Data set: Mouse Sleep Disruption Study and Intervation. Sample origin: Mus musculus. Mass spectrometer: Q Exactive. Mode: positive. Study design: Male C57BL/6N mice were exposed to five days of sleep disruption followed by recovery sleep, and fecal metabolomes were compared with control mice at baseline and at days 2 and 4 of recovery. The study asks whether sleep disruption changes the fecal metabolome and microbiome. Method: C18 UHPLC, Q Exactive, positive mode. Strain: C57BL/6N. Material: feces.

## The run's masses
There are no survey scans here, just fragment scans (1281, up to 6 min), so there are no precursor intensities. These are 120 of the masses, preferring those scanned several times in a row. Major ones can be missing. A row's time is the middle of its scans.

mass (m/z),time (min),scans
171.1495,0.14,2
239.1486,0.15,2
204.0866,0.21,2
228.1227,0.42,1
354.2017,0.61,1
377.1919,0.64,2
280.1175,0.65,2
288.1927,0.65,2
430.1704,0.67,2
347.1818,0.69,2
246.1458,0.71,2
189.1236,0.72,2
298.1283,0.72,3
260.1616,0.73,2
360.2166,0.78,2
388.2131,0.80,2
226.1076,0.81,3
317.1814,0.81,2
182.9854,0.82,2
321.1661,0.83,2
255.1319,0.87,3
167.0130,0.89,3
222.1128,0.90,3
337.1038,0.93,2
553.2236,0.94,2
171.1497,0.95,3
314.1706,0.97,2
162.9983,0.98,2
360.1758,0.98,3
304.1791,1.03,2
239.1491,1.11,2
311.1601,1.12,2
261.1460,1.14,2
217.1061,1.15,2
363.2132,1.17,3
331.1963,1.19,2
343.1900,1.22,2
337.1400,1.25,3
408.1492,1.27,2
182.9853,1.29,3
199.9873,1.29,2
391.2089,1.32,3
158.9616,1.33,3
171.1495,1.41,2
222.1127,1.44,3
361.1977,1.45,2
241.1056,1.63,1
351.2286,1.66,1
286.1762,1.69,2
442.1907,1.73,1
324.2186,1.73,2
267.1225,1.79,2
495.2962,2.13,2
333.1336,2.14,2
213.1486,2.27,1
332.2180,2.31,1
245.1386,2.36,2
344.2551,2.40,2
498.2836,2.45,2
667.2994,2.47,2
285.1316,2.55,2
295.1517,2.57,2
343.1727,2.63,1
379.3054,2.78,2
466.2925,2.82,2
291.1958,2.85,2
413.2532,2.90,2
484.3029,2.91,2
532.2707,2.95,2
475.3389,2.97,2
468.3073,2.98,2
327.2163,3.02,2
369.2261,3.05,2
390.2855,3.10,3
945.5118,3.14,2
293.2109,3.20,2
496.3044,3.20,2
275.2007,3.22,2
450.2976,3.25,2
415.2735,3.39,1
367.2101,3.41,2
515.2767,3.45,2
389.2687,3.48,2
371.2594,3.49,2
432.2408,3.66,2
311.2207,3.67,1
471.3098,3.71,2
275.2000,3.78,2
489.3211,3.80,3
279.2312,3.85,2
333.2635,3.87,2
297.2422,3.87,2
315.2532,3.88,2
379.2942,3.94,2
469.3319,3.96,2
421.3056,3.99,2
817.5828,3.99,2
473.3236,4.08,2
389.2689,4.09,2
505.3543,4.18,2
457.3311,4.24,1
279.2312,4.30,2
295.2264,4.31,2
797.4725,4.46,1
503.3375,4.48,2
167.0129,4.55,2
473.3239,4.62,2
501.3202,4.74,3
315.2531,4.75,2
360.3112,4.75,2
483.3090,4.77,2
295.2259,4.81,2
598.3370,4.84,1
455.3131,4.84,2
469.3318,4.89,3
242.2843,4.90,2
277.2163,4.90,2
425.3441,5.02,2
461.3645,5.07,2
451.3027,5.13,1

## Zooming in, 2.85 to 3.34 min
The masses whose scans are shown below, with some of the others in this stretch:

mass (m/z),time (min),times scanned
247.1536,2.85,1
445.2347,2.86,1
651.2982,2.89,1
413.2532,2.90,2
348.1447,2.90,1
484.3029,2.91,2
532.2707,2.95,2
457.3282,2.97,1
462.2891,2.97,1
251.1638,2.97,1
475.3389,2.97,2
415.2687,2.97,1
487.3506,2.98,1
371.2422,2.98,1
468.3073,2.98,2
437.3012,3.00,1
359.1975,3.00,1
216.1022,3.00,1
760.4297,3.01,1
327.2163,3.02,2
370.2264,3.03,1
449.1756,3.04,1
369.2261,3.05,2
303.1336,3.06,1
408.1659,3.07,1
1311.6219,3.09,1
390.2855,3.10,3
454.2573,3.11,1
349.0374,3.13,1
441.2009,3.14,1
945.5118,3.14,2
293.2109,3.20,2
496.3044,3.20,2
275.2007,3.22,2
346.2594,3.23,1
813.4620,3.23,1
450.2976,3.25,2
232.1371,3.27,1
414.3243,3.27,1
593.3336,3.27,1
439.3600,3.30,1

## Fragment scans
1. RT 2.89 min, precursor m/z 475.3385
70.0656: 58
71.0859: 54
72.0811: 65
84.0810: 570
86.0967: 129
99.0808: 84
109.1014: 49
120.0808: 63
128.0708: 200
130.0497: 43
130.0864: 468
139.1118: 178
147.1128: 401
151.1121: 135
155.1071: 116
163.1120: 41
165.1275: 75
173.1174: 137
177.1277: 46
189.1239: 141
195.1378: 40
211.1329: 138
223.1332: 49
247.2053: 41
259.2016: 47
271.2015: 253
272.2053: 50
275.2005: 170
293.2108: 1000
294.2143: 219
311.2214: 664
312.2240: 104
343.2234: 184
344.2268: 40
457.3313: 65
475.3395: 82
Ion formula probably C24H47N2O7+.
Peak assignments: 475.3395 C24H47N2O7+ (precursor); 343.2234 C17H31N2O5+; 311.2214 C18H31O4+; 271.2015 C14H27N2O3+; 259.2016 C13H27N2O3+; 247.2053 C17H27O+; 223.1332 C13H19O3+; 211.1329 C12H19O3+; 195.1378 C12H19O2+; 189.1239 C8H17N2O3+; 177.1277 C12H17O+; 173.1174 C9H17O3+; 165.1275 C11H17O+; 163.1120 C11H15O+; 155.1071 C9H15O2+; 151.1121 C10H15O+; 147.1128 C6H15N2O2+; 139.1118 C9H15O+; 130.0864 C6H12NO2+; 130.0497 C5H8NO3+; 128.0708 C6H10NO2+; 120.0808 C8H10N+; 109.1014 C8H13+; 99.0808 C6H11O+; 86.0967 C5H12N+; 84.0810 C5H10N+; 72.0811 C4H10N+; 71.0859 C5H11+; 70.0656 C4H8N+

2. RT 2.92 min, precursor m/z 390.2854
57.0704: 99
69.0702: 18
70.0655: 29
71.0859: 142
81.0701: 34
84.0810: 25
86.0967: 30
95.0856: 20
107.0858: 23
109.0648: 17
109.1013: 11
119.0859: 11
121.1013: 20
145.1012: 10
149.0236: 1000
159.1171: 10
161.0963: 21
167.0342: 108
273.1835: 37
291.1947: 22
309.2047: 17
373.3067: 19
Ion formula probably C20H40NO6+. This scan alone may not settle the call.
Peak assignments: 167.0342 C8H7O4+; 149.0236 C8H5O3+; 71.0859 C5H11+; 57.0704 C4H9+

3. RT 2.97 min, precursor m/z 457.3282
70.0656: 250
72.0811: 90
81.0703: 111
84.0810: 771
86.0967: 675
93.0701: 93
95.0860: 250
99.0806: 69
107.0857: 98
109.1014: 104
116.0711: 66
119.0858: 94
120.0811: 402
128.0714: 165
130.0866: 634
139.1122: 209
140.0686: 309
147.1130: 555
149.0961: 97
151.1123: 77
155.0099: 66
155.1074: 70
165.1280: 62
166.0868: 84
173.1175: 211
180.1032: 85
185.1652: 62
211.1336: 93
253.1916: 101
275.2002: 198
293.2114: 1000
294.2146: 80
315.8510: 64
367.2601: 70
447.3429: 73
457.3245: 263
Ion formula probably C24H45N2O6+.
Peak assignments: 457.3245 C24H45N2O6+ (precursor); 367.2601 C20H35N2O4+ loss of C4H10O2; 293.2114 C18H29O3+; 253.1916 C14H25N2O2+; 211.1336 C12H19O3+; 185.1652 C10H21N2O+; 180.1032 C10H14NO2+; 173.1175 C9H17O3+; 166.0868 C9H12NO2+; 165.1280 C11H17O+; 155.1074 C9H15O2+; 151.1123 C10H15O+; 149.0961 C10H13O+; 147.1130 C6H15N2O2+; 139.1122 C9H15O+; 130.0866 C6H12NO2+; 128.0714 C6H10NO2+; 120.0811 C8H10N+; 119.0858 C9H11+; 116.0711 C5H10NO2+; 109.1014 C8H13+; 107.0857 C8H11+; 99.0806 C6H11O+; 95.0860 C7H11+; 93.0701 C7H9+; 86.0967 C5H12N+; 84.0810 C5H10N+; 81.0703 C6H9+; 72.0811 C4H10N+; 70.0656 C4H8N+

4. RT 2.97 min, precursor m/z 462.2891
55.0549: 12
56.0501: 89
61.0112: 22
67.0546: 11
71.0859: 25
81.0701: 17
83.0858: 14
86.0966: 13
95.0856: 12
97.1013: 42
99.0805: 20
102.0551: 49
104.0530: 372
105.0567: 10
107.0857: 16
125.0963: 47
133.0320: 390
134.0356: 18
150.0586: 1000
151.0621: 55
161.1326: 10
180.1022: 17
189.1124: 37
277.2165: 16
Ion formula probably C23H44NO6S+.
Peak assignments: 150.0586 C5H12NO2S+; 133.0320 C5H9O2S+; 125.0963 C8H13O+; 104.0530 C4H10NS+; 102.0551 C4H8NO2+; 97.1013 C7H13+; 56.0501 C3H6N+

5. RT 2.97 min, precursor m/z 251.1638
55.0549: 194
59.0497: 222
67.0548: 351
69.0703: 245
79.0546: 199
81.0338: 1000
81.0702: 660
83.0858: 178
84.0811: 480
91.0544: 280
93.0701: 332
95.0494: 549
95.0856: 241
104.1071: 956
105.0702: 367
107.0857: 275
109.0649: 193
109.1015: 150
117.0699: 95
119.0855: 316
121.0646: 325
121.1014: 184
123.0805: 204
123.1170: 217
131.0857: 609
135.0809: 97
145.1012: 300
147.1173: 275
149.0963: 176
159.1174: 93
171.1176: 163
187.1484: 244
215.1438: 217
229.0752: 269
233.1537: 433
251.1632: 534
Neutral losses: H2O to 233.1537, 2 H2O to 215.1438, CH2O2 + H2O to 187.1484. Low-mass fragments fit 159.1174 C12H15+, 147.1173 C11H15+, 145.1012 C11H13+, 135.0809 C9H11O+, 131.0857 C10H11+, 123.1170 C9H15+, 121.1014 C9H13+, 119.0855 C9H11+, 117.0699 C9H9+, 109.1015 C8H13+, 107.0857 C8H11+, 105.0702 C8H9+, 104.1071 C5H14NO+, 95.0856 C7H11+, 93.0701 C7H9+, 91.0544 C7H7+, 84.0811 C5H10N+, 83.0858 C6H11+, 81.0702 C6H9+, 81.0338 C5H5O+, 79.0546 C6H7+, 69.0703 C5H9+, 67.0548 C5H7+, 59.0497 C3H7O+, 55.0549 C4H7+. Possible markers: 104.1071 (choline), 91.0544 (benzyl or tropylium), 84.0811 (lysine or pipecolate immonium).

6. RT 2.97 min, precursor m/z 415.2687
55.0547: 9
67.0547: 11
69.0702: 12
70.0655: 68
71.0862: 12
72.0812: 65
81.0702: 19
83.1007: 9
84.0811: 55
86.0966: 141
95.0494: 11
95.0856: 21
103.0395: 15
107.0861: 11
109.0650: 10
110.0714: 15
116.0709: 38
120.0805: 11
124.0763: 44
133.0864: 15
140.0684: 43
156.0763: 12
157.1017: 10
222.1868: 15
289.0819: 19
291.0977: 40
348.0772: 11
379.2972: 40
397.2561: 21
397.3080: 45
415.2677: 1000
Low-mass fragments fit 157.1017 C12H13+, 156.0763 C6H10N3O2+, 133.0864 C6H13O3+, 124.0763 C7H10NO+, 120.0805 C8H10N+, 116.0709 C5H10NO2+, 107.0861 C8H11+, 103.0395 C4H7O3+, 95.0856 C7H11+, 86.0966 C5H12N+, 84.0811 C5H10N+, 81.0702 C6H9+, 72.0812 C4H10N+, 71.0862 C5H11+, 70.0655 C4H8N+, 69.0702 C5H9+, 67.0547 C5H7+, 55.0547 C4H7+. Possible markers: 86.0966 (leucine or isoleucine immonium), 84.0811 (lysine or pipecolate immonium), 70.0655 (proline immonium).

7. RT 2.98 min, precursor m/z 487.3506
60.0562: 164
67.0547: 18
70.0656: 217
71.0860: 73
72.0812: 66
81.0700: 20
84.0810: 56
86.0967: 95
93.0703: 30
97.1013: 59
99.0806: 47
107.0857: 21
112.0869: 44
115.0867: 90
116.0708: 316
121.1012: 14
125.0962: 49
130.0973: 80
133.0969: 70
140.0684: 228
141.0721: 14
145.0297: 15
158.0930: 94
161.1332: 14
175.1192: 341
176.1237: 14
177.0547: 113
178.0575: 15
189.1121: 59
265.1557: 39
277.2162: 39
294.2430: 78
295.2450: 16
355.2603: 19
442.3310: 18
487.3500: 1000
Ion formula probably C27H48N2NaO4+. Class: Steroids and steroid derivatives. This ion alone may not settle the call.
Peak assignments: 487.3500 C27H48N2NaO4+ (precursor); 442.3310 C26H45NNaO3+ loss of CH3NO; 294.2430 C18H32NO2+; 277.2162 C18H29O2+; 189.1121 C9H17O4+; 177.0547 C10H9O3+; 161.1332 C12H17+; 140.0684 C5H11NNaO2+; 133.0969 C5H13N2O2+; 125.0962 C8H13O+; 121.1012 C9H13+; 116.0708 C5H10NO2+; 115.0867 C5H11N2O+; 107.0857 C8H11+; 99.0806 C6H11O+; 97.1013 C7H13+; 93.0703 C7H9+; 86.0967 C5H12N+; 84.0810 C5H10N+; 81.0700 C6H9+; 72.0812 C4H10N+; 71.0860 C5H11+; 70.0656 C4H8N+; 67.0547 C5H7+

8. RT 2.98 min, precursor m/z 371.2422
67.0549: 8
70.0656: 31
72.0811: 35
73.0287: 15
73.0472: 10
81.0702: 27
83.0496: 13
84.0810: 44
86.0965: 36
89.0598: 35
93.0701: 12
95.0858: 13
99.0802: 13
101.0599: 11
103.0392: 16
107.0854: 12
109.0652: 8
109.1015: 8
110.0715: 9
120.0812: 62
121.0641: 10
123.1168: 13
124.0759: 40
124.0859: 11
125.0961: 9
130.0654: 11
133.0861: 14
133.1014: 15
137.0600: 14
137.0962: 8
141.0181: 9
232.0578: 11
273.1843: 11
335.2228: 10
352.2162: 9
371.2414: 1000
Low-mass fragments fit 133.1014 C10H13+, 130.0654 C9H8N+, 123.1168 C9H15+, 120.0812 C8H10N+, 109.1015 C8H13+, 109.0652 C7H9O+, 107.0854 C8H11+, 103.0392 C4H7O3+, 95.0858 C7H11+, 93.0701 C7H9+, 89.0598 C4H9O2+, 86.0965 C5H12N+, 84.0810 C5H10N+, 83.0496 C5H7O+, 81.0702 C6H9+, 73.0287 C3H5O2+, 72.0811 C4H10N+, 70.0656 C4H8N+, 67.0549 C5H7+. Possible markers: 130.0654 (indole methylene), 120.0812 (phenylalanine immonium), 89.0598 (polyethylene glycol unit).

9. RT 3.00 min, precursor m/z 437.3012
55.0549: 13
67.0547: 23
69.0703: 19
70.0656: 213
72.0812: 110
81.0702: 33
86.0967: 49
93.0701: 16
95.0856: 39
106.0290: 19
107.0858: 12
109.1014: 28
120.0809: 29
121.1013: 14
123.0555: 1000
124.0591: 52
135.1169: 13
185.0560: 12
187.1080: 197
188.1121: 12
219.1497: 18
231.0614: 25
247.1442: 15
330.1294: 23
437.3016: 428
Ion formula probably C24H41N2O5+. This scan alone may not settle the call.
Peak assignments: 437.3016 C24H41N2O5+ (precursor); 187.1080 C8H15N2O3+; 123.0555 C6H7N2O+; 86.0967 C5H12N+; 72.0812 C4H10N+; 70.0656 C4H8N+

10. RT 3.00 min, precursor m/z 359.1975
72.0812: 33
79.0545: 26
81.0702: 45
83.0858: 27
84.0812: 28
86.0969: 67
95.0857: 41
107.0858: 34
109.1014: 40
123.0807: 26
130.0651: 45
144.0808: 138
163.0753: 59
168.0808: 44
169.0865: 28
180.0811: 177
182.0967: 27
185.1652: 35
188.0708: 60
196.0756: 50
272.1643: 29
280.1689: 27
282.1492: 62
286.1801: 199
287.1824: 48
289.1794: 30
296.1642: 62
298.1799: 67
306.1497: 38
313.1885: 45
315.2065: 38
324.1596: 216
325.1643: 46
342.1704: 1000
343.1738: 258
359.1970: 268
Ion C20H27N2O4+, likely [M+H]+ of C20H26N2O4; structure open.
Chance of each structure for C20H26N2O4 [M+H]+: O=C(O)CCCCCCCC1NC(C(=O)O)Cc2c1[nH]c1ccccc21 (in silico) (0.17); other (0.83)
Peak assignments: 359.1970 C20H27N2O4+ (precursor); 342.1704 C20H24NO4+ loss of NH3; 324.1596 C20H22NO3+ loss of H2O + NH3; 298.1799 C19H24NO2+ loss of CH3NO2; 296.1642 C19H22NO2+ loss of CH5NO2; 286.1801 C18H24NO2+ loss of C2H3NO2; 282.1492 C18H20NO2+ loss of C2H7NO2; 196.0756 C13H10NO+; 188.0708 C11H10NO2+; 180.0811 C13H10N+; 168.0808 C12H10N+; 163.0753 C10H11O2+; 144.0808 C10H10N+; 130.0651 C9H8N+; 95.0857 C7H11+; 86.0969 C5H12N+; 81.0702 C6H9+

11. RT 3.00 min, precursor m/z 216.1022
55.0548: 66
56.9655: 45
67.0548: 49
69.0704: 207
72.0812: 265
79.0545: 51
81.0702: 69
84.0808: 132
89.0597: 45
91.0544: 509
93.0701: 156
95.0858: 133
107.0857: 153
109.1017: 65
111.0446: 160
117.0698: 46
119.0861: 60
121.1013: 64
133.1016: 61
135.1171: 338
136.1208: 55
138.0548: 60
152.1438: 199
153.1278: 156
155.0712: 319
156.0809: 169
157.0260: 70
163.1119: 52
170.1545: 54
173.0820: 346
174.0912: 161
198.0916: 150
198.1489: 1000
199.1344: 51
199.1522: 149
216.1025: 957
Composition C13H14NO2+; not identified further. This scan alone may not settle the call.

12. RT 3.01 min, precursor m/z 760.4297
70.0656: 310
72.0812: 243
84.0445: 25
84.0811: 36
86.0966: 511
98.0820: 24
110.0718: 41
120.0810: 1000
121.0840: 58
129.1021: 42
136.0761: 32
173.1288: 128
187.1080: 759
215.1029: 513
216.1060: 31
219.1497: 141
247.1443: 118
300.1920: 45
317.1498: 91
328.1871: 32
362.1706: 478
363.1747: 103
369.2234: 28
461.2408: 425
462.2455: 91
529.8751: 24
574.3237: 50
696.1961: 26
Ion C37H58N7O10+, likely [M+H]+ of C37H57N7O10; structure open. This scan alone may not settle the call.
Peak assignments: 247.1443 C14H19N2O2+; 219.1497 C13H19N2O+; 187.1080 C8H15N2O3+; 173.1288 C8H17N2O2+; 129.1021 C6H13N2O+; 120.0810 C8H10N+; 110.0718 C5H8N3+; 86.0966 C5H12N+; 72.0812 C4H10N+; 70.0656 C4H8N+

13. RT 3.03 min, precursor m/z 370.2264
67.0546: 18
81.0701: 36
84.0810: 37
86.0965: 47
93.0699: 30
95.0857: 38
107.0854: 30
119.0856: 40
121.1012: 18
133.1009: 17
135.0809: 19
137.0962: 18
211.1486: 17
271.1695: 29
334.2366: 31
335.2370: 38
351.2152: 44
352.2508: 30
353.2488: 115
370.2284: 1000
Low-mass fragments fit 135.0809 C9H11O+, 133.1009 C10H13+, 121.1012 C9H13+, 119.0856 C9H11+, 107.0854 C8H11+, 95.0857 C7H11+, 93.0699 C7H9+, 86.0965 C5H12N+, 84.0810 C5H10N+, 81.0701 C6H9+, 67.0546 C5H7+. Possible markers: 86.0965 (leucine or isoleucine immonium), 84.0810 (lysine or pipecolate immonium).

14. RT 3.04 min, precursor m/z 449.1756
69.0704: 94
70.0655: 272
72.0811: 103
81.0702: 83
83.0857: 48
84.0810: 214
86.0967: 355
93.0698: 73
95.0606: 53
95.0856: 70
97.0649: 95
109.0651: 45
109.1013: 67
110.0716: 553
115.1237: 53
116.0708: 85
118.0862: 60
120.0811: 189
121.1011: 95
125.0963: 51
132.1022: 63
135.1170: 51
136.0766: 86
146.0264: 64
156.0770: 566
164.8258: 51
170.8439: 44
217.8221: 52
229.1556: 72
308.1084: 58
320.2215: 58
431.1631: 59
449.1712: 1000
Low-mass fragments fit 136.0766 C8H10NO+, 135.1170 C10H15+, 121.1011 C9H13+, 120.0811 C8H10N+, 118.0862 C5H12NO2+, 116.0708 C5H10NO2+, 115.1237 C6H15N2+, 109.1013 C8H13+, 95.0856 C7H11+, 95.0606 C5H7N2+, 93.0698 C7H9+, 86.0967 C5H12N+, 84.0810 C5H10N+, 83.0857 C6H11+, 81.0702 C6H9+, 72.0811 C4H10N+, 70.0655 C4H8N+, 69.0704 C5H9+. Possible markers: 136.0766 (tyrosine immonium), 120.0811 (phenylalanine immonium), 86.0967 (leucine or isoleucine immonium).

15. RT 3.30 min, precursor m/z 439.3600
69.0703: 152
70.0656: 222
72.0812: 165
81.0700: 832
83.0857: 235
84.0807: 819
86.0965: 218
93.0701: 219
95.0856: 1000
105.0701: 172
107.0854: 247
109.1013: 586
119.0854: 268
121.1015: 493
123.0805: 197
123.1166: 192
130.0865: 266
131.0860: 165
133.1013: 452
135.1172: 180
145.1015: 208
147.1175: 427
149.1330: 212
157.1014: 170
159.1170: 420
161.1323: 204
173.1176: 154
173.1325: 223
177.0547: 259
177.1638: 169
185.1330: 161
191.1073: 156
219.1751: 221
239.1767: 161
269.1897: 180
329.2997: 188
Low-mass fragments fit 173.1325 C13H17+, 161.1323 C12H17+, 159.1170 C12H15+, 157.1014 C12H13+, 149.1330 C11H17+, 147.1175 C11H15+, 145.1015 C11H13+, 135.1172 C10H15+, 133.1013 C10H13+, 131.0860 C10H11+, 123.1166 C9H15+, 121.1015 C9H13+, 119.0854 C9H11+, 109.1013 C8H13+, 107.0854 C8H11+, 105.0701 C8H9+, 95.0856 C7H11+, 93.0701 C7H9+, 86.0965 C5H12N+, 84.0807 C5H10N+, 83.0857 C6H11+, 81.0700 C6H9+, 72.0812 C4H10N+, 70.0656 C4H8N+, 69.0703 C5H9+. Possible markers: 86.0965 (leucine or isoleucine immonium), 84.0807 (lysine or pipecolate immonium), 70.0656 (proline immonium).

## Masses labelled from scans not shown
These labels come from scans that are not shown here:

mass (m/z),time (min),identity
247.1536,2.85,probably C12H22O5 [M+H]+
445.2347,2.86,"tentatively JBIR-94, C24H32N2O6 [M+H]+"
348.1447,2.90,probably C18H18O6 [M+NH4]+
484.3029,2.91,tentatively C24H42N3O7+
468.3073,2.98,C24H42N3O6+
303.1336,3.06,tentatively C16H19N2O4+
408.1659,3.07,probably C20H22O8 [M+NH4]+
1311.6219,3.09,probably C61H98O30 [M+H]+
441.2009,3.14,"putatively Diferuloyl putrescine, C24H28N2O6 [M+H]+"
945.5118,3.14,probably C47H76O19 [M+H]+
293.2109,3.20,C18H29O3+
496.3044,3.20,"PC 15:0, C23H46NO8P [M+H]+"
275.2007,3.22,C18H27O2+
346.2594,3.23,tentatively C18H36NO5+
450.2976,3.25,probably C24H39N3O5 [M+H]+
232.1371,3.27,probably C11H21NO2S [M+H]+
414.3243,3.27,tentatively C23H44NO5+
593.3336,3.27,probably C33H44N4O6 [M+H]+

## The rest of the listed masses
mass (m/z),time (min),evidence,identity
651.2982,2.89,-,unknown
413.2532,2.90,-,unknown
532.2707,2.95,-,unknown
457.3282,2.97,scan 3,tentatively C24H45N2O6+
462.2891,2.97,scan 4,tentatively C23H44NO6S+
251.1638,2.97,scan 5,unknown
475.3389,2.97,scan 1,tentatively C24H47N2O7+
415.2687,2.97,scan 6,unknown
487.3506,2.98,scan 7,tentatively C27H48N2NaO4+
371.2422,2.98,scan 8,unknown
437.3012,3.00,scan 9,tentatively C24H41N2O5+
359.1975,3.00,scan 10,probably C20H26N2O4 [M+H]+
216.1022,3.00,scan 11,probably C13H14NO2+
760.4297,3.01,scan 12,probably C37H57N7O10 [M+H]+
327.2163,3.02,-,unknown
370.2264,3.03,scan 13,unknown
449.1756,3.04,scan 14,unknown
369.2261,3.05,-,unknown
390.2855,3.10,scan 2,tentatively C20H40NO6+
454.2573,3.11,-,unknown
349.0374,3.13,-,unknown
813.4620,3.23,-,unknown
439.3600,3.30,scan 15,unknown